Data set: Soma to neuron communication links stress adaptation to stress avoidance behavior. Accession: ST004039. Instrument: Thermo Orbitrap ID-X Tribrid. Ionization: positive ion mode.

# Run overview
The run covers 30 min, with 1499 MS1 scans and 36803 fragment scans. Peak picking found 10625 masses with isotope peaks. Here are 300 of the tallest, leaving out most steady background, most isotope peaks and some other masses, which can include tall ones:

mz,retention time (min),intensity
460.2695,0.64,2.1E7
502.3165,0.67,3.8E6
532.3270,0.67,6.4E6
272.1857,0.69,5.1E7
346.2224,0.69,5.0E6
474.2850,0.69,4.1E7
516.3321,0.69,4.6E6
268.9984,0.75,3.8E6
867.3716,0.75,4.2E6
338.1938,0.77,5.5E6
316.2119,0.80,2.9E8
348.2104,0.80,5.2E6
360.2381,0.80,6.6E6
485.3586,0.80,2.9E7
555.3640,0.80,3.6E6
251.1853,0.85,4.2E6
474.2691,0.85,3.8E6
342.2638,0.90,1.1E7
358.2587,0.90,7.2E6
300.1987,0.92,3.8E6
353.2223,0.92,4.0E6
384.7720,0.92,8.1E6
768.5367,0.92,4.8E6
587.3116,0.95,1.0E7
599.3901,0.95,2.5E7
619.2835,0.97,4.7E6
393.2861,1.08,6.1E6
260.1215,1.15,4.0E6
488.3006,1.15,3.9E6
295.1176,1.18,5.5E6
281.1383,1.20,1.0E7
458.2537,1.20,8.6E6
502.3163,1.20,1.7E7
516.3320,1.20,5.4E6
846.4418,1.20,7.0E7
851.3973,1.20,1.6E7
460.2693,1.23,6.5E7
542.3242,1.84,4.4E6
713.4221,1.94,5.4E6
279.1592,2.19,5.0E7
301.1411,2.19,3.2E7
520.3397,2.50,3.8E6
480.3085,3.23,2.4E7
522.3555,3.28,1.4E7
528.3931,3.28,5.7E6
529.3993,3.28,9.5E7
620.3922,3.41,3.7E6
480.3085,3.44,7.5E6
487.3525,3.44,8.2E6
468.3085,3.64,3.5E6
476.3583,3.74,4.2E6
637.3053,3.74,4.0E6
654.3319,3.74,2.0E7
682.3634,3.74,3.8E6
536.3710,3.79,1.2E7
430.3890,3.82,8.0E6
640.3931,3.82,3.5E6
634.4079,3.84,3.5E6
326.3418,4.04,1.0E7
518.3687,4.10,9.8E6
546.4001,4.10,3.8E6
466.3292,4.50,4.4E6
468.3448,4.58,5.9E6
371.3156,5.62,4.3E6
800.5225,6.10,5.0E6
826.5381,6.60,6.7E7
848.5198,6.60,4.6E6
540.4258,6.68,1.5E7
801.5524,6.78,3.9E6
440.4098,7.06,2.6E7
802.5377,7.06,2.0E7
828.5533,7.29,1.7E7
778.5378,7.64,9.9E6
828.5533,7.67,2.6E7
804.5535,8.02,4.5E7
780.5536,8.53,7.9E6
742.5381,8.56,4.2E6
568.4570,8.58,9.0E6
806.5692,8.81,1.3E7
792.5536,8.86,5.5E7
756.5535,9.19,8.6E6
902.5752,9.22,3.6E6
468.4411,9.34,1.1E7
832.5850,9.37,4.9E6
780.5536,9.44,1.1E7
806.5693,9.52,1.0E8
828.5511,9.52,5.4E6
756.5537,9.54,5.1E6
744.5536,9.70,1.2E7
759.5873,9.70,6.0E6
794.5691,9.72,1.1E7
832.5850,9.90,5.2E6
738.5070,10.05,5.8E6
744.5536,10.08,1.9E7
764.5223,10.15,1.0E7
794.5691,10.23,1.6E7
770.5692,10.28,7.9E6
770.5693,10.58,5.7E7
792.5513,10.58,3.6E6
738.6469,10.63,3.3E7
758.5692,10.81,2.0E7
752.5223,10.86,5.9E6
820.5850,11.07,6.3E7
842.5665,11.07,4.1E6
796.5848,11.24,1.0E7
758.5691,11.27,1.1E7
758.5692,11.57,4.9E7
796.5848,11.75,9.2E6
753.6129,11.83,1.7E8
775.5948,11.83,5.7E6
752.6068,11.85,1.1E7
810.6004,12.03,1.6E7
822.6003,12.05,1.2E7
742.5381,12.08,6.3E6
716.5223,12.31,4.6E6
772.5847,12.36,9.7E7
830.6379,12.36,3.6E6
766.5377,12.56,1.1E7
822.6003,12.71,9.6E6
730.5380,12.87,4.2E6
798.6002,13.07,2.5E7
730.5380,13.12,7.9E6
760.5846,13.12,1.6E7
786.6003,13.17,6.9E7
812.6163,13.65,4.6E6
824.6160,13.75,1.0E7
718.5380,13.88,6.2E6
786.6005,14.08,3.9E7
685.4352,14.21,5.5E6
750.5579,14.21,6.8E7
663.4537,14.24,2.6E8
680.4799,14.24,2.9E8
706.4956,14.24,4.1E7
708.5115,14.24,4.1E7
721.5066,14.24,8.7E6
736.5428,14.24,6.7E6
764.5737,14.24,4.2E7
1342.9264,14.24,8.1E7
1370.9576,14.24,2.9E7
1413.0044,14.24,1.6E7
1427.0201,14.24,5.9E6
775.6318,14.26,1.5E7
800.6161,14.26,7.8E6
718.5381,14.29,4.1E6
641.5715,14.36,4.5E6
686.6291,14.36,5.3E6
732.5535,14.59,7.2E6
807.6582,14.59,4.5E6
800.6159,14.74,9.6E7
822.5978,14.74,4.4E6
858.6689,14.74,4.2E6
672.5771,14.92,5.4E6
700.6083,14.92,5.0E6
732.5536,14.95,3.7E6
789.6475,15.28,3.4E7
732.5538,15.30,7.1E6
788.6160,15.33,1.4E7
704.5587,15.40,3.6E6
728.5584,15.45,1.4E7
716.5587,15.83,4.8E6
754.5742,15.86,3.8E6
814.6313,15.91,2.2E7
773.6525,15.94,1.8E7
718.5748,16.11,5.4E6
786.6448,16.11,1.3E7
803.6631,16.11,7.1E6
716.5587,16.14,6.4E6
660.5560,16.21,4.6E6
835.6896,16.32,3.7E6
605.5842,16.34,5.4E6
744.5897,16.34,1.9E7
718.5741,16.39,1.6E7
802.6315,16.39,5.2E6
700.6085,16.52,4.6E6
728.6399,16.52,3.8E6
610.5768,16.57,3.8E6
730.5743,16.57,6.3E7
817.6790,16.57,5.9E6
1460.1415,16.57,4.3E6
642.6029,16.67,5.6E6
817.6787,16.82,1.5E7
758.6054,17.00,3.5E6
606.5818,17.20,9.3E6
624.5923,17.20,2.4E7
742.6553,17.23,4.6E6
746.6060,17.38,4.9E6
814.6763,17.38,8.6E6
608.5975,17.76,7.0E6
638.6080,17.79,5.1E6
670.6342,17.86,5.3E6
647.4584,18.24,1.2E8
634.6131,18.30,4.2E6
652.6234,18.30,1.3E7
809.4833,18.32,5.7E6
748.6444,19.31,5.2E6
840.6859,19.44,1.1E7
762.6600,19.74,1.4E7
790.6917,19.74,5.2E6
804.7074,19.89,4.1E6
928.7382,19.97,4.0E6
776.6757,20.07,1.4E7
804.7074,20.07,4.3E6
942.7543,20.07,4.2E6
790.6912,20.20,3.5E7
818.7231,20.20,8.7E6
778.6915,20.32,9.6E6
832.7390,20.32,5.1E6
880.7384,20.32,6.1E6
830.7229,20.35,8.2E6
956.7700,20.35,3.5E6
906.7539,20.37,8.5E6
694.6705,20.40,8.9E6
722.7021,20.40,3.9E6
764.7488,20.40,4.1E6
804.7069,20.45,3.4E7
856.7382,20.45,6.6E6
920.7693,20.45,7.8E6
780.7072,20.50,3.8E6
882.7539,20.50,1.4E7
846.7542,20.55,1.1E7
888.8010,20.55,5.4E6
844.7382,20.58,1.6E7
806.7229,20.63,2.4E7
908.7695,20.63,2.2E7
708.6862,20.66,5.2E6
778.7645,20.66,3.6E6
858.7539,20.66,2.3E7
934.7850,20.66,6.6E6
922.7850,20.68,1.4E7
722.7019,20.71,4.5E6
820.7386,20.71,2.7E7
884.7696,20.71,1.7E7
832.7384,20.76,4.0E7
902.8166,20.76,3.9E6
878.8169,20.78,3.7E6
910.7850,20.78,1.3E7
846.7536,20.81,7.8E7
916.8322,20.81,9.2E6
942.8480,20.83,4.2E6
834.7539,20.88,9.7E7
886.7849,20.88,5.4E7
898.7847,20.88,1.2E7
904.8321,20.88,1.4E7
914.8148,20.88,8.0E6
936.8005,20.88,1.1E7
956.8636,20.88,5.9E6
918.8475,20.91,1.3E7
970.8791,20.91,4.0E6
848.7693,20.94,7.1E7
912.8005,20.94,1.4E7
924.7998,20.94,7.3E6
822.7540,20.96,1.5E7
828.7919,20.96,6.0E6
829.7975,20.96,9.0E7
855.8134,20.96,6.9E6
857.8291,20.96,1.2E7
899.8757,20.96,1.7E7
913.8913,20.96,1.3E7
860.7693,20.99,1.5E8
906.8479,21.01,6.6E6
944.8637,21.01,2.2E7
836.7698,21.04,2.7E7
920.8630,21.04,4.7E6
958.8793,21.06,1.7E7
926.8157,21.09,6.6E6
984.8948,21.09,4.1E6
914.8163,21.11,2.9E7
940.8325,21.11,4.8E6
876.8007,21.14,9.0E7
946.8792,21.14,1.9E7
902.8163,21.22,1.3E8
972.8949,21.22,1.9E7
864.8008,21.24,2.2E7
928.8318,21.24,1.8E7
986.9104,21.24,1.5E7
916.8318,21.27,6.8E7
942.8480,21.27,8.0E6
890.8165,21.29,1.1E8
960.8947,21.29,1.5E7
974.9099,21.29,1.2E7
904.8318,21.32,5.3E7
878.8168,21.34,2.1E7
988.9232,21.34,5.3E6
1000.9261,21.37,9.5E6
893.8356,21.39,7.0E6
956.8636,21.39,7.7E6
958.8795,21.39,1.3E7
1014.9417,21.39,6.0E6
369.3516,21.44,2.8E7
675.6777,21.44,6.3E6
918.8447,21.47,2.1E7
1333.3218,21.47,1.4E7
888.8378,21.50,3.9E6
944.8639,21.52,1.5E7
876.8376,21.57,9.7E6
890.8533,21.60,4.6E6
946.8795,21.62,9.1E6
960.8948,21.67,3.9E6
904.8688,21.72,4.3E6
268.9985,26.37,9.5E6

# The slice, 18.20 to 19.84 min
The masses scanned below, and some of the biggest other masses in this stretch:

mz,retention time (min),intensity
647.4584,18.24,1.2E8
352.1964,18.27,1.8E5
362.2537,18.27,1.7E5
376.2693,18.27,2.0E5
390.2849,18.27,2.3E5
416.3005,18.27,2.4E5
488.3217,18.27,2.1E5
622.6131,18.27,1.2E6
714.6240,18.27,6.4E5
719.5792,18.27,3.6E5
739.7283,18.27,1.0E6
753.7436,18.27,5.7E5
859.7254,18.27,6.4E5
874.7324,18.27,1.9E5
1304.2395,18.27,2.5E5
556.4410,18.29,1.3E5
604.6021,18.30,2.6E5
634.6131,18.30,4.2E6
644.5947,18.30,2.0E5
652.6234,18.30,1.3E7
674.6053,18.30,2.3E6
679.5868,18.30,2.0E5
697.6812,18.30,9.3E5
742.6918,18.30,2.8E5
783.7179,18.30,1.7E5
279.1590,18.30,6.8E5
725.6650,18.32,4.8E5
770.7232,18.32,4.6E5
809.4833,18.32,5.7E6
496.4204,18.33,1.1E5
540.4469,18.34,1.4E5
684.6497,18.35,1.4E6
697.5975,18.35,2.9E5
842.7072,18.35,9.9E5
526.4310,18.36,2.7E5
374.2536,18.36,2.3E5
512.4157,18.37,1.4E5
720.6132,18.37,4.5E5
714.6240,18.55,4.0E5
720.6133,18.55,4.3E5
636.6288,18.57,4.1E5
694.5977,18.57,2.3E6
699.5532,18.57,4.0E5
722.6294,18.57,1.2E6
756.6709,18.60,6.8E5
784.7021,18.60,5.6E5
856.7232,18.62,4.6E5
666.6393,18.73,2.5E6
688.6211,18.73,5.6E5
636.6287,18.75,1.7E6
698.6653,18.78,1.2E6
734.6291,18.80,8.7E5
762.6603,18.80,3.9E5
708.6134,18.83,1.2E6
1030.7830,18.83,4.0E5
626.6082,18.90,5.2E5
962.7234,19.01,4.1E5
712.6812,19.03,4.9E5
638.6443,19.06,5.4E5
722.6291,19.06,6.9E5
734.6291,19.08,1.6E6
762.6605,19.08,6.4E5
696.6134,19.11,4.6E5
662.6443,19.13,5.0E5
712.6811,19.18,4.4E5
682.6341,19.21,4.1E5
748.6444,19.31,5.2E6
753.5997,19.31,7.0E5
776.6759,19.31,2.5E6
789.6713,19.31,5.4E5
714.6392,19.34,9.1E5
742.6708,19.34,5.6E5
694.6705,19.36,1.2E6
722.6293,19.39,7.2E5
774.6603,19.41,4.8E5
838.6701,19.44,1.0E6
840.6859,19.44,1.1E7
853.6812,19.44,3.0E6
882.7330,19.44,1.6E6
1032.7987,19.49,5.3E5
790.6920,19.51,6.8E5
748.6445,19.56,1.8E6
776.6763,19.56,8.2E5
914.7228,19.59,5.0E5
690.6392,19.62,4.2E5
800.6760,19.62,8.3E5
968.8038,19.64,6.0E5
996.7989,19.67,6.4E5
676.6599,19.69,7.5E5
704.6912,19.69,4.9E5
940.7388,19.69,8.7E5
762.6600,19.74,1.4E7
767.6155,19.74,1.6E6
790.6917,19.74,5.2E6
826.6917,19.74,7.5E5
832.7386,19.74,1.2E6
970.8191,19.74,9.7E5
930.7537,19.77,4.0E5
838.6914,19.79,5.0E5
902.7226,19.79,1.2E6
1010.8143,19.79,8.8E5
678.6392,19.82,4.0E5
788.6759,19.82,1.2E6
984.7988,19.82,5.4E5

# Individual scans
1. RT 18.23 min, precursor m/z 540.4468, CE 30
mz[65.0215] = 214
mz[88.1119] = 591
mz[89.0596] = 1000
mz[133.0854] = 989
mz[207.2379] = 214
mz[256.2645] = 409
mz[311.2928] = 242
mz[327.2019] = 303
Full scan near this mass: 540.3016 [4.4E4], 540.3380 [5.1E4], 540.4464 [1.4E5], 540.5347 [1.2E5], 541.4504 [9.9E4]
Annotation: Low-mass fragments fit 133.0854 C6H13O3+, 89.0596 C4H9O2+, 88.1119 C5H14N+. Possible markers: 133.0854 (polyethylene glycol unit), 89.0596 (polyethylene glycol unit). The spectrum may be mixed.

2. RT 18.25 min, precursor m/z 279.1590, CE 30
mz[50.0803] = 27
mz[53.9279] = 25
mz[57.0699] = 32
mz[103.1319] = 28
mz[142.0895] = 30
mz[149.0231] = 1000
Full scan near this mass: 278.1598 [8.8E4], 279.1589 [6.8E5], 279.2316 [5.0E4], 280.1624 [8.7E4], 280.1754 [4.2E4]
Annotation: Tentatively Diisobutyl phthalate, CC(C)COC(=O)c1ccccc1C(=O)OCC(C)C or a related isomer (C16H22O4, [M+H]+). Estimated probability 0.65. Likely class: Benzene and substituted derivatives.
Candidates for C16H22O4 [M+H]+, with the chance of each:
  Diisobutyl phthalate, CC(C)COC(=O)c1ccccc1C(=O)OCC(C)C, p=0.28
  Dibutyl phthalate, CCCCOC(=O)c1ccccc1C(=O)OCCCC, p=0.11
  Octyl hydrogen phthalate, CCCCCCCCOC(=O)c1ccccc1C(=O)O, p=0.03
  not listed, p=0.58
Peaks:
  149.0231 C8H5O3+ (loss of C8H18O)

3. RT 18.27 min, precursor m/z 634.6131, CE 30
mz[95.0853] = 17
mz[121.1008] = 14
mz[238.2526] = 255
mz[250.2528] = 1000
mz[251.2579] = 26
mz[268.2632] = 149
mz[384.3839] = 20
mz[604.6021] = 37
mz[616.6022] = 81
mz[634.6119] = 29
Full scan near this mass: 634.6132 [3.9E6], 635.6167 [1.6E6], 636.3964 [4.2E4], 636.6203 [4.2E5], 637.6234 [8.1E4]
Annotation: C41H80NO3+; most likely C41H79NO3 as [M+H]+. No structure assigned. Estimated probability 0.99. Likely class: Sphingolipids.
Peaks:
  634.6119 precursor
  616.6022 C41H78NO2+ (loss of H2O)
  268.2632 C17H34NO+
  250.2528 C17H32N+
  238.2526 C16H32N+

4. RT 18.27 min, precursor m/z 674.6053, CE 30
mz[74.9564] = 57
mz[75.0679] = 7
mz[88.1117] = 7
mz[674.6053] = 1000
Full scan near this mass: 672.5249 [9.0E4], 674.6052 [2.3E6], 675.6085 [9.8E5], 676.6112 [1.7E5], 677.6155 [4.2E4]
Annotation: Ion formula probably C41H81NNaO4+. Another ion of the same compound would help confirm this.

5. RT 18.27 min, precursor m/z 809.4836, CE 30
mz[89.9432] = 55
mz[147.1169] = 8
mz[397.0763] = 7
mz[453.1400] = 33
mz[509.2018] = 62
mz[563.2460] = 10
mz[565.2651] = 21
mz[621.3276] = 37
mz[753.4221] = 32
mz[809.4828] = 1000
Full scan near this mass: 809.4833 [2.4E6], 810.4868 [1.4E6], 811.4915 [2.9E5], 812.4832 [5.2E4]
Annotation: Low-mass fragments fit 147.1169 C11H15+.

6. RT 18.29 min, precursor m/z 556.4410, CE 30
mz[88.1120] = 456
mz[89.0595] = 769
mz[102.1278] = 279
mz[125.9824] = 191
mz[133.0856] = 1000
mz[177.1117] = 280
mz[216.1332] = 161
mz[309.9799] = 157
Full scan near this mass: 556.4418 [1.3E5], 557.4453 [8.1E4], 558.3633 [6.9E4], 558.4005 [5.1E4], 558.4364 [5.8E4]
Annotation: Ion formula C28H62NO9+; adduct and structure open. Estimated probability 1.00. Likely class: Organooxygen compounds.
Peaks:
  177.1117 C8H17O4+
  133.0856 C6H13O3+
  89.0595 C4H9O2+

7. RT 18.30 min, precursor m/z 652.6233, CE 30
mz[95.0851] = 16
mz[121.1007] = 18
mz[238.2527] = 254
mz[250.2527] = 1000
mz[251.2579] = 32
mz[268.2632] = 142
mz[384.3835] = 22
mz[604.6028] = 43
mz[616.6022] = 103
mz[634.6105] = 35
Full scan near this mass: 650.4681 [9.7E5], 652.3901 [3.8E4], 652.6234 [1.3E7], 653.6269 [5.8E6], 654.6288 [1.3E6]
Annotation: C41H82NO4+; most likely C41H81NO4 as [M+H]+. No structure assigned. Estimated probability 0.99. Likely class: Sphingolipids.
Peaks:
  616.6022 C41H78NO2+ (loss of 2 H2O)
  604.6028 C40H78NO2+ (loss of CH4O2)
  268.2632 C17H34NO+
  250.2527 C17H32N+
  238.2527 C16H32N+

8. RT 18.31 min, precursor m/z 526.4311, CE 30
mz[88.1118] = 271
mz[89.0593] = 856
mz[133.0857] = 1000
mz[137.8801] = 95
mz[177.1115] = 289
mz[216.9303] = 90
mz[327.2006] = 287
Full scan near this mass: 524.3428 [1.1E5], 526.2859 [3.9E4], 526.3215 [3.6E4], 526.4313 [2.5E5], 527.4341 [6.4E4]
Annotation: Ion formula C27H60NO8+; adduct and structure open. Estimated probability 0.99. Likely class: Organooxygen compounds.
Peaks:
  327.2006 C14H31O8+ (loss of C13H29N)

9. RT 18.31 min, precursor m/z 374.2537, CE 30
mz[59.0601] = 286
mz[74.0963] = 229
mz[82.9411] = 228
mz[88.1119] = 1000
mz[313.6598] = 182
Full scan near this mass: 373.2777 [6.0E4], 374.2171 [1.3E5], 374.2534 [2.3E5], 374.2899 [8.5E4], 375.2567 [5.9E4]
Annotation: Ion formula probably C19H36NO6+. This scan alone may not settle the call. Estimated probability 0.83.
Peaks:
  88.1119 C5H14N+
  74.0963 C4H12N+

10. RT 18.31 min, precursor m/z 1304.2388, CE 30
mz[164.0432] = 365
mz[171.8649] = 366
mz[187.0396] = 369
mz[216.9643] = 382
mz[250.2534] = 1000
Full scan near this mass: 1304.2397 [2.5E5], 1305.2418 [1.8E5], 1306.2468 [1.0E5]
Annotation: Comes out with scan 7, and the two masses fit one molecule, C41H81NO4, as [M+H]+ there and [2M+H]+ here. So this ion is probably C82H163N2O8+.
Peaks:
  250.2534 C17H32N+
  187.0396 C11H7O3+

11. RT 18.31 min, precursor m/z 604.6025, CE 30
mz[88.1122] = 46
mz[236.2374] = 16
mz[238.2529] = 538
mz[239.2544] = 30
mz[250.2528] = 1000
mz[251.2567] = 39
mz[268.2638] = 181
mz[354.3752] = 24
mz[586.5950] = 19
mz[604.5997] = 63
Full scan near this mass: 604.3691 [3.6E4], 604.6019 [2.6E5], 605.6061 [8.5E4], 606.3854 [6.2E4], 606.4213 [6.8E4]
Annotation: Ion formula C40H78NO2+; adduct and structure open. Estimated probability 1.00.
Peaks:
  604.5997 precursor
  268.2638 C17H34NO+
  250.2528 C17H32N+
  238.2529 C16H32N+
  88.1122 C5H14N+

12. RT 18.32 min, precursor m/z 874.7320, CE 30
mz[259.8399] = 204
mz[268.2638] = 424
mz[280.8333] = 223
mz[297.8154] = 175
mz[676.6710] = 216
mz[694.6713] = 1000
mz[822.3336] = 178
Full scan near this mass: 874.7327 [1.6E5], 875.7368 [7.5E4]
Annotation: C50H100NO10+; most likely C50H99NO10 as [M+H]+. No structure assigned. This scan alone may not settle the call. Estimated probability 0.90.
Peaks:
  694.6713 C44H88NO4+ (loss of C6H12O6)
  268.2638 C17H34NO+

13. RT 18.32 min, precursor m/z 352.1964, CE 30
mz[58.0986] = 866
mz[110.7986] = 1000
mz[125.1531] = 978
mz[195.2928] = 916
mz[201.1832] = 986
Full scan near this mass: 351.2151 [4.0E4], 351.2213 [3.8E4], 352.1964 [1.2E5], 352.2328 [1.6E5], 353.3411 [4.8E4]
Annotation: Ion formula probably C15H30NO8+. Another ion of the same compound would help confirm this. Some main peaks are unassigned, so the spectrum may be mixed. The spectrum may be mixed.

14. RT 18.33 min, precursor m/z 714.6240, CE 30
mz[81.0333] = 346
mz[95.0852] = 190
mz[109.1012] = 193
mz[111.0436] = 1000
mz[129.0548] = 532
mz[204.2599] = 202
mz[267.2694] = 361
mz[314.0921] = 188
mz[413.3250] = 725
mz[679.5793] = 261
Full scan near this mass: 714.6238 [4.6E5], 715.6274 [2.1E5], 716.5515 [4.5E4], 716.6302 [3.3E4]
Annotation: C42H84NO7+; most likely C42H80O7 as [M+NH4]+. No structure assigned. Estimated probability 0.95.
Candidates for C42H80O7 [M+NH4]+, with the chance of each:
  CCCCCCCCCCCCCCCCCC(=O)OC(CO)C1OCC(O)C1OC(=O)CCCCCCCCCCCCCCCCC, p=0.14
  CC(C)CCCCCCCCCCCCCCC(=O)OCC(OC(=O)CCCCCCCCCCCCCCC(C)C)C1OCC(O)C1O, p=0.08
  CCCCCCCCCCCCCCCCCC(=O)OCC(OC(=O)CCCCCCCCCCCCCCCCC)C1OCC(O)C1O, p=0.08
  CCCCCCCCCCCCCCCCCC(=O)OCC1OCC(O)C(OC(=O)CCCCCCCCCCCCCCCCC)C1O, p=0.06
  CCCCCCCCCCCCCCCCCC(=O)OC1CC(CO)OC1(CO)OC(=O)CCCCCCCCCCCCCCCCC, p=0.05
  not listed, p=0.59
Peaks:
  413.3250 C24H45O5+
  129.0548 C6H9O3+
  111.0436 C6H7O2+
  109.1012 C8H13+
  95.0852 C7H11+
  81.0333 C5H5O+

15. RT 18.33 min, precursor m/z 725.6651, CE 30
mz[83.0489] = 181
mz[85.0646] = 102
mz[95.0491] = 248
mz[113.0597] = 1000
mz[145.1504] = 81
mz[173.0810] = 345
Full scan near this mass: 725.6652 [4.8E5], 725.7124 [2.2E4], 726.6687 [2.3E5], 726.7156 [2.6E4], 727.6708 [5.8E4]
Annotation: Formula only (level 4): C45H88O6, [M+H]+.
Peaks:
  173.0810 C8H13O4+
  113.0597 C6H9O2+
  95.0491 C6H7O+
  85.0646 C5H9O+
  83.0489 C5H7O+

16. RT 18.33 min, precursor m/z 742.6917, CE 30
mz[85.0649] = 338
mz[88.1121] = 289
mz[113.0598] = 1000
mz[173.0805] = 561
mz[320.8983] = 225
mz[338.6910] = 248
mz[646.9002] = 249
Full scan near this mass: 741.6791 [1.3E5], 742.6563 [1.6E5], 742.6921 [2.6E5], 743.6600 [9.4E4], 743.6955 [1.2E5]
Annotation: Comes out with scan 15, and together they fit one molecule, C45H88O6, as [M+H]+ there and [M+NH4]+ here. That would make the ion C45H92NO6+.
Peaks:
  173.0805 C8H13O4+
  113.0598 C6H9O2+
  85.0649 C5H9O+

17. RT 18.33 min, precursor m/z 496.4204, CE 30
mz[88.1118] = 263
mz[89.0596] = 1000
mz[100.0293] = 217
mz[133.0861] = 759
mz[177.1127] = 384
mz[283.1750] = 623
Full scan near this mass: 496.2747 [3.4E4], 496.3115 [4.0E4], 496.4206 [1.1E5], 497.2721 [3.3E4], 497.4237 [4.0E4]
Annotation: Ion formula C26H58NO7+; adduct and structure open. Estimated probability 0.92. Likely class: Organooxygen compounds.
Peaks:
  283.1750 C12H27O7+

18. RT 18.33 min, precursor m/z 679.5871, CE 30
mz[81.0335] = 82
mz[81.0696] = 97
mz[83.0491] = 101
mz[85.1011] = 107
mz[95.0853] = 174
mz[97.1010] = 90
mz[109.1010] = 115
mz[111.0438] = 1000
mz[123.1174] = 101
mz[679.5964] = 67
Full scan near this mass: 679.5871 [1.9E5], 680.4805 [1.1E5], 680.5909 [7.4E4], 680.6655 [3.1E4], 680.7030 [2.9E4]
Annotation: Elutes with scan 14, and together they fit one molecule, C42H80O7, as [M+NH4]+ there and [M+H-H2O]+ here. That would make the ion C42H79O6+.
Candidates, with the chance of each:
  CCCCCCCCCCCCCCCCCC(=O)OC1COC2C(OC(=O)CCCCCCCCCCCCCCCCC)COC12 as [M+H]+, p=0.18
  CCCCCCCCCCCCCCCCCC(=O)OCC1OCC(O)C(OC(=O)CCCCCCCCCCCCCCCCC)C1O as [M+H-H2O]+, p=0.07
  CCCCCCCCCCCCCCCCCC(=O)OC(CO)C1OCC(O)C1OC(=O)CCCCCCCCCCCCCCCCC as [M+H-H2O]+, p=0.05
  CC(C)CCCCCCCCCCCCCCC(=O)OC(CO)C1OCC(O)C1OC(=O)CCCCCCCCCCCCCCC(C)C as [M+H-H2O]+, p=0.04
  not listed, p=0.66
Peaks:
  123.1174 C9H15+
  111.0438 C6H7O2+
  109.1010 C8H13+
  97.1010 C7H13+
  95.0853 C7H11+
  85.1011 C6H13+
  83.0491 C5H7O+
  81.0696 C6H9+
  81.0335 C5H5O+

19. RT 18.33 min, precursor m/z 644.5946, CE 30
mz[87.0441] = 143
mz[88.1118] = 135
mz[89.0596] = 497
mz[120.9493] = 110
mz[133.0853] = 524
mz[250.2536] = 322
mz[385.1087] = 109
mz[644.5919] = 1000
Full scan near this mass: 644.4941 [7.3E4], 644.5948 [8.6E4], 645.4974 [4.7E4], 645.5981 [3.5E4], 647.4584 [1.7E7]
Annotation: Tentatively the lipid Cer 40:1;O2 (C40H79NO3, [M+Na]+). This scan alone may not settle the call. Estimated probability 0.66. The spectrum may be mixed.
Peaks:
  644.5919 precursor
  88.1118 C5H14N+
  87.0441 C4H7O2+

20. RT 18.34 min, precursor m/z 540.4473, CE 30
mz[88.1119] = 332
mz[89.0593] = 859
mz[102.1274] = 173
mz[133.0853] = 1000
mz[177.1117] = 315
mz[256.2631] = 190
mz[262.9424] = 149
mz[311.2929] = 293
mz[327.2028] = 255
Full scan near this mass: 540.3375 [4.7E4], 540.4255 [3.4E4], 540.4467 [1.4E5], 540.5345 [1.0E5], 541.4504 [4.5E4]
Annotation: Ion formula C28H62NO8+; adduct and structure open. Estimated probability 0.98. Likely class: Organooxygen compounds.
Peaks:
  256.2631 C16H34NO+

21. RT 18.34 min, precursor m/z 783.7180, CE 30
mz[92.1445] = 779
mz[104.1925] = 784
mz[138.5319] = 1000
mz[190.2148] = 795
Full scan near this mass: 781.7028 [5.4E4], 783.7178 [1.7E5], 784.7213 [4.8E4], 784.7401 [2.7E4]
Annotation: Ion formula probably C47H95N2O6+. Another ion of the same compound would help confirm this. Some main peaks are unassigned, so the spectrum may be mixed.

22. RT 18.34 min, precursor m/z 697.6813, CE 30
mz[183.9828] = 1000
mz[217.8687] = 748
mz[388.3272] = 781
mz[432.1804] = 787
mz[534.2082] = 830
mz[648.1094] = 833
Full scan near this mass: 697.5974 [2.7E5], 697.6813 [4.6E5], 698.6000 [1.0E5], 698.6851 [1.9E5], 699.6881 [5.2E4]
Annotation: Ion formula probably C43H89N2O4+. This scan alone may not settle the call. Some main peaks are unassigned, so the spectrum may be mixed.

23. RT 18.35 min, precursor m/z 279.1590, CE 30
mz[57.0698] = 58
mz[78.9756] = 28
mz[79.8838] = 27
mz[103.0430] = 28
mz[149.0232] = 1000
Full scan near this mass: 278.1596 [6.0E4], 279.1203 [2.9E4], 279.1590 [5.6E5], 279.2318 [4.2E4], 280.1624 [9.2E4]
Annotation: C16H23O4+; most likely C16H22O4 as [M+H]+. No structure assigned. Estimated probability 0.73. Likely class: Benzene and substituted derivatives.
Candidates for C16H22O4 [M+H]+, with the chance of each:
  Dibutyl phthalate, CCCCOC(=O)c1ccccc1C(=O)OCCCC, p=0.26
  Diisobutyl phthalate, CC(C)COC(=O)c1ccccc1C(=O)OCC(C)C, p=0.15
  Octyl hydrogen phthalate, CCCCCCCCOC(=O)c1ccccc1C(=O)O, p=0.03
  not listed, p=0.56
Peaks:
  149.0232 C8H5O3+ (loss of C8H18O)
  57.0698 C4H9+

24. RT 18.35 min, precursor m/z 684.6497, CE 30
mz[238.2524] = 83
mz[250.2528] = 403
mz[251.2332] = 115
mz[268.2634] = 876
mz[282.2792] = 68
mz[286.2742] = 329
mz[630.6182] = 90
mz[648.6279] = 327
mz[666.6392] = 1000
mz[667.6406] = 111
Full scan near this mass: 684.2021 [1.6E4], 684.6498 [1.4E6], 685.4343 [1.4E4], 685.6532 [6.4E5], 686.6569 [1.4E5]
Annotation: C42H86NO5+; most likely C42H85NO5 as [M+H]+. No structure assigned. Estimated probability 0.99. Likely class: Sphingolipids.
Peaks:
  666.6392 C42H84NO4+ (loss of H2O)
  648.6279 C42H82NO3+ (loss of 2 H2O)
  630.6182 C42H80NO2+ (loss of 3 H2O)
  286.2742 C17H36NO2+
  282.2792 C18H36NO+
  268.2634 C17H34NO+
  250.2528 C17H32N+
  238.2524 C16H32N+

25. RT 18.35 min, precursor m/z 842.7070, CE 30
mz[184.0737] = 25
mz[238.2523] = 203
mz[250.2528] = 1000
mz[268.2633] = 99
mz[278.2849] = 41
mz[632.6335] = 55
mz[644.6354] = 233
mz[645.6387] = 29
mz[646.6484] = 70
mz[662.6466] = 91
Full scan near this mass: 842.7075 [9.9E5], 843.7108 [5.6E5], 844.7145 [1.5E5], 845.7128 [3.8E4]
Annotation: [M+H]+ of HexCer 43:1;O3, C49H95NO9. Estimated probability 0.97.
Peaks:
  646.6484 C43H84NO2+ (loss of C6H12O7)
  632.6335 C42H82NO2+
  268.2633 C17H34NO+
  250.2528 C17H32N+
  238.2523 C16H32N+

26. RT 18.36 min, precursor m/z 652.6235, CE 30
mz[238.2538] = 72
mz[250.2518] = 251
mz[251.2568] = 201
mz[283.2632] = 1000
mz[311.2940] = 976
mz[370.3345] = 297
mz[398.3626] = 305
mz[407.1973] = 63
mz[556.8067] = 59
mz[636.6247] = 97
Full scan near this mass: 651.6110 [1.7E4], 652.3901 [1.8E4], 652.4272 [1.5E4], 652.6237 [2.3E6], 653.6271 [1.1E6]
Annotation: Ion formula probably C41H82NO4+. Estimated probability 0.89.
Peaks:
  398.3626 C24H48NO3+
  311.2940 C20H39O2+
  283.2632 C18H35O2+
  250.2518 C17H32N+

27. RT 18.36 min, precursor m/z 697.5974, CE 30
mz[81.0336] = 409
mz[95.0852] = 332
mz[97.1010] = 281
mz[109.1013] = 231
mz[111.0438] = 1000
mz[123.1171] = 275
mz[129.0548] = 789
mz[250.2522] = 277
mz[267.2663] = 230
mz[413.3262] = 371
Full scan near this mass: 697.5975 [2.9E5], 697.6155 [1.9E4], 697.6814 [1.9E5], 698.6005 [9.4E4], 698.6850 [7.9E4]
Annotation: C42H81O7+; most likely C42H80O7 as [M+H]+. No structure assigned. Estimated probability 0.96.
Candidates for C42H80O7 [M+H]+, with the chance of each:
  CCCCCCCCCCCCCCCCCC(=O)OC(CO)C1OCC(O)C1OC(=O)CCCCCCCCCCCCCCCCC, p=0.11
  CC(C)CCCCCCCCCCCCCCC(=O)OCC(OC(=O)CCCCCCCCCCCCCCC(C)C)C1OCC(O)C1O, p=0.10
  CCCCCCCCCCCCCCCCCC(=O)OCC(OC(=O)CCCCCCCCCCCCCCCCC)C1OCC(O)C1O, p=0.09
  CCCCCCCCCCCCCCCCCC(=O)OCC1OCC(O)C(OC(=O)CCCCCCCCCCCCCCCCC)C1O, p=0.05
  not listed, p=0.65
Peaks:
  413.3262 C24H45O5+
  129.0548 C6H9O3+
  123.1171 C9H15+
  111.0438 C6H7O2+
  109.1013 C8H13+
  97.1010 C7H13+
  95.0852 C7H11+
  81.0336 C5H5O+

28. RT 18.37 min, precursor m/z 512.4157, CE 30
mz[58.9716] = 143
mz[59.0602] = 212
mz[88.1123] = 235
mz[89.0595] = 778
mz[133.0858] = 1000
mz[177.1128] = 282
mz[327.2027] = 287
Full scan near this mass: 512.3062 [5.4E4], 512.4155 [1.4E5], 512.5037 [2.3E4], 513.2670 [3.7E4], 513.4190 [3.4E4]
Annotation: Ion formula C26H58NO8+; adduct and structure open. Estimated probability 0.99. Likely class: Organooxygen compounds.
Peaks:
  177.1128 C8H17O4+
  133.0858 C6H13O3+
  89.0595 C4H9O2+

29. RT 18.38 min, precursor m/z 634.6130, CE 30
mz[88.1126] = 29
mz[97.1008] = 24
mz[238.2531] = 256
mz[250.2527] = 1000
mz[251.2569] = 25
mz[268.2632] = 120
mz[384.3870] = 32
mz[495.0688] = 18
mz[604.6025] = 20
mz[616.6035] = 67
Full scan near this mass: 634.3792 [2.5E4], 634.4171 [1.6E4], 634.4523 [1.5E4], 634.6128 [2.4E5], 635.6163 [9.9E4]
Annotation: Appears at about the same time as scan 7, and the two masses fit one molecule, C41H81NO4, as [M+H]+ there and [M+H-H2O]+ here. The ion is then C41H80NO3+.
Peaks:
  616.6035 C41H78NO2+ (loss of H2O)
  268.2632 C17H34NO+
  250.2527 C17H32N+
  238.2531 C16H32N+

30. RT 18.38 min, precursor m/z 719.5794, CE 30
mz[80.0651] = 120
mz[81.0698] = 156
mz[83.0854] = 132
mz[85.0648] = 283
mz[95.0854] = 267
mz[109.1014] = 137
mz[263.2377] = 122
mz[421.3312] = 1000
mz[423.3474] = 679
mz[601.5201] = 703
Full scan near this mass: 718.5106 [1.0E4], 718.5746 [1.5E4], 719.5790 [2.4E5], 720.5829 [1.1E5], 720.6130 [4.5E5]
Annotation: Elutes with scan 14, and the two masses fit one molecule, C42H80O7, as [M+NH4]+ there and [M+Na]+ here. That would make the ion C42H80NaO7+.
Peaks:
  423.3474 C26H47O4+
  421.3312 C26H45O4+
  109.1014 C8H13+
  95.0854 C7H11+
  85.0648 C5H9O+
  83.0854 C6H11+
  81.0698 C6H9+

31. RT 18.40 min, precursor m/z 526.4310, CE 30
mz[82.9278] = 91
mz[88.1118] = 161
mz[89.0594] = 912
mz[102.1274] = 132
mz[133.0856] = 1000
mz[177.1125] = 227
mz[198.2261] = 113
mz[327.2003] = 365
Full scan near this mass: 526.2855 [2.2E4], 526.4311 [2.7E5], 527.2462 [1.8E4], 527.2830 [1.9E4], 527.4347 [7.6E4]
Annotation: C27H60NO8+; most likely C27H56O8 as [M+NH4]+. No structure assigned. Estimated probability 0.96. Likely class: Organooxygen compounds.
Candidates for C27H56O8 [M+NH4]+, with the chance of each:
  CCCCCCCCCCCCCOCCOCCOCCOCCOCCOCCOCCO, p=0.19
  CCCCCCCCCCCC(C)OCCOCCOCCOCCOCCOCCOCCO (in silico), p=0.10
  not listed, p=0.71
Peaks:
  327.2003 C14H31O8+ (loss of C13H29N)

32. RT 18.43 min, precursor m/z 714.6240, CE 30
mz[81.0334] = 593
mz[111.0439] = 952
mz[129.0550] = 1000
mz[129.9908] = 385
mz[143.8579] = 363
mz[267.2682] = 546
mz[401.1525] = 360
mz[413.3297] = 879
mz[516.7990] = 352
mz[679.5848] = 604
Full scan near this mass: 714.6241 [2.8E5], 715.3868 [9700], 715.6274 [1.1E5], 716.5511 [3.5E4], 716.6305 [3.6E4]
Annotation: C42H84NO7+; most likely C42H80O7 as [M+NH4]+. No structure assigned. Estimated probability 0.95.
Candidates for C42H80O7 [M+NH4]+, with the chance of each:
  CCCCCCCCCCCCCCCCCC(=O)OC(CO)C1OCC(O)C1OC(=O)CCCCCCCCCCCCCCCCC, p=0.14
  CC(C)CCCCCCCCCCCCCCC(=O)OCC(OC(=O)CCCCCCCCCCCCCCC(C)C)C1OCC(O)C1O, p=0.08
  CCCCCCCCCCCCCCCCCC(=O)OCC(OC(=O)CCCCCCCCCCCCCCCCC)C1OCC(O)C1O, p=0.08
  CCCCCCCCCCCCCCCCCC(=O)OCC1OCC(O)C(OC(=O)CCCCCCCCCCCCCCCCC)C1O, p=0.06
  CCCCCCCCCCCCCCCCCC(=O)OC1CC(CO)OC1(CO)OC(=O)CCCCCCCCCCCCCCCCC, p=0.05
  not listed, p=0.59
Peaks:
  679.5848 C42H79O6+ (loss of H2O + NH3)
  267.2682 C18H35O+
  129.0550 C6H9O3+
  111.0439 C6H7O2+
  81.0334 C5H5O+

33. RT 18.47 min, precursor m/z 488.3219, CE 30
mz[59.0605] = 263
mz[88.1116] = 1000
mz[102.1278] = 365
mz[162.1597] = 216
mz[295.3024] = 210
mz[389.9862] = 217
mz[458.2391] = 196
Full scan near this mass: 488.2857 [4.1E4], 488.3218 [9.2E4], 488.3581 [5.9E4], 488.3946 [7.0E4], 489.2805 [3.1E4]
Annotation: Low-mass fragments fit 162.1597 C7H20N3O+, 102.1278 C6H16N+, 88.1116 C5H14N+, 59.0605 C2H7N2+. The spectrum may be mixed.

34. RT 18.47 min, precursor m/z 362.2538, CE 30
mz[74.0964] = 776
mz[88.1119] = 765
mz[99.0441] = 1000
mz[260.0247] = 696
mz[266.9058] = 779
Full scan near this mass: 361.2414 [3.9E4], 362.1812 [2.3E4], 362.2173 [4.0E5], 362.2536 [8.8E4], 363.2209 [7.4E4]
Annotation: Ion formula probably C18H36NO6+. This scan alone may not settle the call. Estimated probability 0.84. The spectrum may be mixed.
Peaks:
  99.0441 C5H7O2+
  88.1119 C5H14N+
  74.0964 C4H12N+

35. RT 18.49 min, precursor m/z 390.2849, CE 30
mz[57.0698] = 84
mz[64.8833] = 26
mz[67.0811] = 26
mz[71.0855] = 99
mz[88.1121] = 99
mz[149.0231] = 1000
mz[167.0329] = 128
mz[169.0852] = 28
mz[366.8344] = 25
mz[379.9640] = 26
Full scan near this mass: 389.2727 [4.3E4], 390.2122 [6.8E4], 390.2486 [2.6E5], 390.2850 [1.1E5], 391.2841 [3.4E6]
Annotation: Ion formula probably C20H40NO6+. Another ion of the same compound would help confirm this. Estimated probability 0.82. The spectrum may be mixed.
Peaks:
  167.0329 C8H7O4+
  149.0231 C8H5O3+
  88.1121 C5H14N+
  71.0855 C5H11+
  57.0698 C4H9+

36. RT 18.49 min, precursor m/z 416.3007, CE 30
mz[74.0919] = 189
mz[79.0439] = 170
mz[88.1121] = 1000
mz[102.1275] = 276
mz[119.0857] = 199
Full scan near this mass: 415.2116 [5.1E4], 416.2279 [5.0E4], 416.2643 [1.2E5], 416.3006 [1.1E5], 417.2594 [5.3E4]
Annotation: Ion formula probably C22H42NO6+. This scan alone may not settle the call. Estimated probability 0.83. The spectrum may be mixed.
Peaks:
  119.0857 C9H11+
  102.1275 C6H16N+
  88.1121 C5H14N+

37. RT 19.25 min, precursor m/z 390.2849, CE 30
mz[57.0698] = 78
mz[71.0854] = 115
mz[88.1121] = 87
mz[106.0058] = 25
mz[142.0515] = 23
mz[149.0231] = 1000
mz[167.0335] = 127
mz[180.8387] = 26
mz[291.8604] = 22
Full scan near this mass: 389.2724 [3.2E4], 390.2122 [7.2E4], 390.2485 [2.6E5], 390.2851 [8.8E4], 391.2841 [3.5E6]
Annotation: Ion formula probably C20H40NO6+. Another ion of the same compound would help confirm this. Estimated probability 0.71. The spectrum may be mixed.
Peaks:
  167.0335 C8H7O4+
  149.0231 C8H5O3+
  88.1121 C5H14N+
  71.0854 C5H11+
  57.0698 C4H9+

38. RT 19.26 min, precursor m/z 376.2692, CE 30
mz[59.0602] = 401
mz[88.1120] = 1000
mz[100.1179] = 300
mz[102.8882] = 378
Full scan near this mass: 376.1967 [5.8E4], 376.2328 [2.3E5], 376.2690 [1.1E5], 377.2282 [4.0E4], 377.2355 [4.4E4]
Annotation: Ion formula probably C19H38NO6+. This scan alone may not settle the call. Some main peaks are unassigned, so the spectrum may be mixed. The spectrum may be mixed.

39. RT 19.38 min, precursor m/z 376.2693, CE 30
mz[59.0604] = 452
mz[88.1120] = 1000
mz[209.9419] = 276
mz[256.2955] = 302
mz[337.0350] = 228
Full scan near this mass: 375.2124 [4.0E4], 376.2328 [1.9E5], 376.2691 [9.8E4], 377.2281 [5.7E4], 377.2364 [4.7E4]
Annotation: Ion formula probably C19H38NO6+. This scan alone may not settle the call. Some main peaks are unassigned, so the spectrum may be mixed. The spectrum may be mixed.

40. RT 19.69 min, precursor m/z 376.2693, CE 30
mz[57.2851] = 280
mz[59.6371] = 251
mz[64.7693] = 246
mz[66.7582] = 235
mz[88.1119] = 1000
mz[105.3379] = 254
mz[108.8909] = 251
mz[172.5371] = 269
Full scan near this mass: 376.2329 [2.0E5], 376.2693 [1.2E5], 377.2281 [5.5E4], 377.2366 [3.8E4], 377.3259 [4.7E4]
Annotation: Ion formula probably C19H38NO6+. This scan alone may not settle the call. Some main peaks are unassigned, so the spectrum may be mixed. The spectrum may be mixed.

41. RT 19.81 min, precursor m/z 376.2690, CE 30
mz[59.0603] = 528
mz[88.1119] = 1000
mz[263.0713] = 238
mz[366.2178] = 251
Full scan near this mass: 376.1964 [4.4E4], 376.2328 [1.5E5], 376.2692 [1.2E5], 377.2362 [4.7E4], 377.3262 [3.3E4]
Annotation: Ion formula probably C19H38NO6+. This scan alone may not settle the call. Some main peaks are unassigned, so the spectrum may be mixed. The spectrum may be mixed.

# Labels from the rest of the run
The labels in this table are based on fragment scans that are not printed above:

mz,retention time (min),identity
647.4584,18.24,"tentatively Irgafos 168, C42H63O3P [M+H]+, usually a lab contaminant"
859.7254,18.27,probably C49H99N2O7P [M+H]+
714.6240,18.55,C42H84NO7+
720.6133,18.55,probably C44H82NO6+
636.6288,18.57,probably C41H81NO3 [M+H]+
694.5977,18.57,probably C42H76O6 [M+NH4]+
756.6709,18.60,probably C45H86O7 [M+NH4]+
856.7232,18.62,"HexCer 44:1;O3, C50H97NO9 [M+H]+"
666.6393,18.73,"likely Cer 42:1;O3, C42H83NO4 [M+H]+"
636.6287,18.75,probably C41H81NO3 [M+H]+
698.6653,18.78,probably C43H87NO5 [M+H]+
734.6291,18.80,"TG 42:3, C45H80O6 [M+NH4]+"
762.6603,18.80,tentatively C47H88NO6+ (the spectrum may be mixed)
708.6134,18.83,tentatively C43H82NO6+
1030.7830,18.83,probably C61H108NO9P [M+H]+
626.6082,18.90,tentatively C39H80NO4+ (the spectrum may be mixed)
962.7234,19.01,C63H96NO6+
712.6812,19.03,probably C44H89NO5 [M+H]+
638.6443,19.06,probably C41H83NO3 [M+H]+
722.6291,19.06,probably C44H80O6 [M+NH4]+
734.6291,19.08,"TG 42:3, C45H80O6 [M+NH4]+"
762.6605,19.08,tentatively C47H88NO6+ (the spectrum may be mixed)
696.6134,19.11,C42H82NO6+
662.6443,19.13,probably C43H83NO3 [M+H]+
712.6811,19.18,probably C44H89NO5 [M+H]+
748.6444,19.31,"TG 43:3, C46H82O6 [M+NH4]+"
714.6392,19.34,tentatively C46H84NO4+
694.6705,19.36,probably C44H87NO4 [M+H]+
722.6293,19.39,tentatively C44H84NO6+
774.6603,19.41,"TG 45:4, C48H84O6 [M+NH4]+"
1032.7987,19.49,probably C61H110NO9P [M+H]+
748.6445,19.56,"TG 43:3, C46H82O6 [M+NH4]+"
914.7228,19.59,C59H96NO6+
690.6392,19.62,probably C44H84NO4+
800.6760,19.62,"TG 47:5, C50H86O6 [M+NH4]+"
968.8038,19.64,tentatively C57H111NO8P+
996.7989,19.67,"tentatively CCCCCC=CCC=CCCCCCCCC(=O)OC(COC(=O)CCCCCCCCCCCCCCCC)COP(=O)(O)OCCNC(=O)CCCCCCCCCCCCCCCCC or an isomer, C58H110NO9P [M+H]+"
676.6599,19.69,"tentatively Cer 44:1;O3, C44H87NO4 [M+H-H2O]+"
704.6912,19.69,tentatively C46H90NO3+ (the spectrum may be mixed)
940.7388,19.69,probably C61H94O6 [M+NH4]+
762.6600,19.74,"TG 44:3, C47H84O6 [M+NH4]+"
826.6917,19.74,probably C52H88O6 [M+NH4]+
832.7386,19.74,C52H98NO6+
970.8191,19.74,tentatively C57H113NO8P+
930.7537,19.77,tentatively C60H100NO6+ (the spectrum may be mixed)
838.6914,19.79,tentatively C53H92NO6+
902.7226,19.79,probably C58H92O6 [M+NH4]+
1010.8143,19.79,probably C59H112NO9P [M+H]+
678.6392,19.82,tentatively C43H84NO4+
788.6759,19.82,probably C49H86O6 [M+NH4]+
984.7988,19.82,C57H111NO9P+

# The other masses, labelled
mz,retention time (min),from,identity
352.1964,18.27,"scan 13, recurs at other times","tentatively C15H30NO8+ (the spectrum may be mixed) (perhaps background, or a peak's tail)"
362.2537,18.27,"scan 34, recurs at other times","tentatively C18H36NO6+ (the spectrum may be mixed) (perhaps background, or a peak's tail)"
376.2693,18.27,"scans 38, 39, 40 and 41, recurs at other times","tentatively C19H38NO6+ (the spectrum may be mixed) (perhaps background, or a peak's tail)"
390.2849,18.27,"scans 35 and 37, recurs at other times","tentatively C20H40NO6+ (the spectrum may be mixed) (perhaps background, or a peak's tail)"
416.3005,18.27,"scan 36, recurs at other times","tentatively C22H42NO6+ (the spectrum may be mixed) (perhaps background, or a peak's tail)"
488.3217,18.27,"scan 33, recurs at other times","unknown (perhaps background, or a peak's tail)"
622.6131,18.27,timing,probably [M+H]+ of the molecule that gives 644.5947 (tentatively Cer 40:1;O2)
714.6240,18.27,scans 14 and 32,probably C42H80O7 [M+NH4]+
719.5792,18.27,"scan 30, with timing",probably [M+Na]+ of the molecule that gives 714.6240 (C42H80O7)
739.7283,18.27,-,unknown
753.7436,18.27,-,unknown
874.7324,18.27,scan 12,probably C50H99NO10 [M+H]+
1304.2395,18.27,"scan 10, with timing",probably [2M+H]+ of the molecule that gives 652.6234 (C41H81NO4)
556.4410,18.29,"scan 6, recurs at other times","C28H62NO9+ (perhaps background, or a peak's tail)"
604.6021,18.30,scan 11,C40H78NO2+
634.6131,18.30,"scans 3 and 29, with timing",probably [M+H-H2O]+ of the molecule that gives 652.6234 (C41H81NO4)
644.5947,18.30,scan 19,"tentatively Cer 40:1;O2, C40H79NO3 [M+Na]+ (the spectrum may be mixed)"
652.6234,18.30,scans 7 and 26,probably C41H81NO4 [M+H]+
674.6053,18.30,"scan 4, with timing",probably [M+Na]+ of the molecule that gives 652.6234 (C41H81NO4)
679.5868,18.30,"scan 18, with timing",probably [M+H-H2O]+ of the molecule that gives 714.6240 (C42H80O7)
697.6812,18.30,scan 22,tentatively C43H89N2O4+ (the spectrum may be mixed)
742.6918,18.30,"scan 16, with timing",probably [M+NH4]+ of the molecule that gives 725.6650 (C45H88O6)
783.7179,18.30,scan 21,tentatively C47H95N2O6+ (the spectrum may be mixed)
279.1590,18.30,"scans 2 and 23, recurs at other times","tentatively Diisobutyl phthalate or an isomer, C16H22O4 [M+H]+, usually a lab contaminant (perhaps background, or a peak's tail)"
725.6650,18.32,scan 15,probably C45H88O6 [M+H]+
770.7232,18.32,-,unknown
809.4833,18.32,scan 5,unknown
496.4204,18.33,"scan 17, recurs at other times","C26H58NO7+ (perhaps background, or a peak's tail)"
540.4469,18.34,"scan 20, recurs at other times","C28H62NO8+ (perhaps background, or a peak's tail)"
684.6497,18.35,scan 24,probably C42H85NO5 [M+H]+
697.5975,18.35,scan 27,probably C42H80O7 [M+H]+
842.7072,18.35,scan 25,"HexCer 43:1;O3, C49H95NO9 [M+H]+"
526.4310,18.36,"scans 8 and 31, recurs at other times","probably C27H56O8 [M+NH4]+ (perhaps background, or a peak's tail)"
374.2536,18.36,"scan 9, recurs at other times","tentatively C19H36NO6+ (perhaps background, or a peak's tail)"
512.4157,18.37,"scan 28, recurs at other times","C26H58NO8+ (perhaps background, or a peak's tail)"
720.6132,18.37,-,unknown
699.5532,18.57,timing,probably [M+Na]+ of the molecule that gives 694.5977 (C42H76O6)
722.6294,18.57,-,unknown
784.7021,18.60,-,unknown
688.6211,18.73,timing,probably [M+Na]+ of the molecule that gives 666.6393 (likely Cer 42:1;O3)
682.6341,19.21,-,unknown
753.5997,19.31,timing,probably [M+Na]+ of the molecule that gives 748.6444 (TG 43:3)
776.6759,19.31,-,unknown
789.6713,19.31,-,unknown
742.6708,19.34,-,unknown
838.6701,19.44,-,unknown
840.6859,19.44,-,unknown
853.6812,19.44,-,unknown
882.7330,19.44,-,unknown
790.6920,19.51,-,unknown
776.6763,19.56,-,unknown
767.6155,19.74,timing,probably [M+Na]+ of the molecule that gives 762.6600 (TG 44:3)
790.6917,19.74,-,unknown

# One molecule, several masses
- At 18.27 min, 3 masses probably come from one molecule, C42H80O7: 714.6240 [M+NH4]+, 719.5792 [M+Na]+ and 679.5868 [M+H-H2O]+.
- At 18.30 min, 2 masses probably come from one molecule, tentatively Cer 40:1;O2 (C40H79NO3): 644.5947 [M+Na]+ and 622.6131 [M+H]+.
- At 18.30 min, 4 masses probably come from one molecule, C41H81NO4: 652.6234 [M+H]+, 674.6053 [M+Na]+, 634.6131 [M+H-H2O]+ and 1304.2395 [2M+H]+.
- At 18.32 min, 2 masses probably come from one molecule, C45H88O6: 725.6650 [M+H]+ and 742.6918 [M+NH4]+.
- At 18.57 min, 2 masses probably come from one molecule, C42H76O6: 694.5977 [M+NH4]+ and 699.5532 [M+Na]+.
- At 18.73 min, 2 masses probably come from one molecule, likely Cer 42:1;O3 (C42H83NO4): 666.6393 [M+H]+ and 688.6211 [M+Na]+.
- At 19.31 min, 2 masses probably come from one molecule, TG 43:3 (C46H82O6): 748.6444 [M+NH4]+ and 753.5997 [M+Na]+.
- At 19.74 min, 2 masses probably come from one molecule, TG 44:3 (C47H84O6): 762.6600 [M+NH4]+ and 767.6155 [M+Na]+.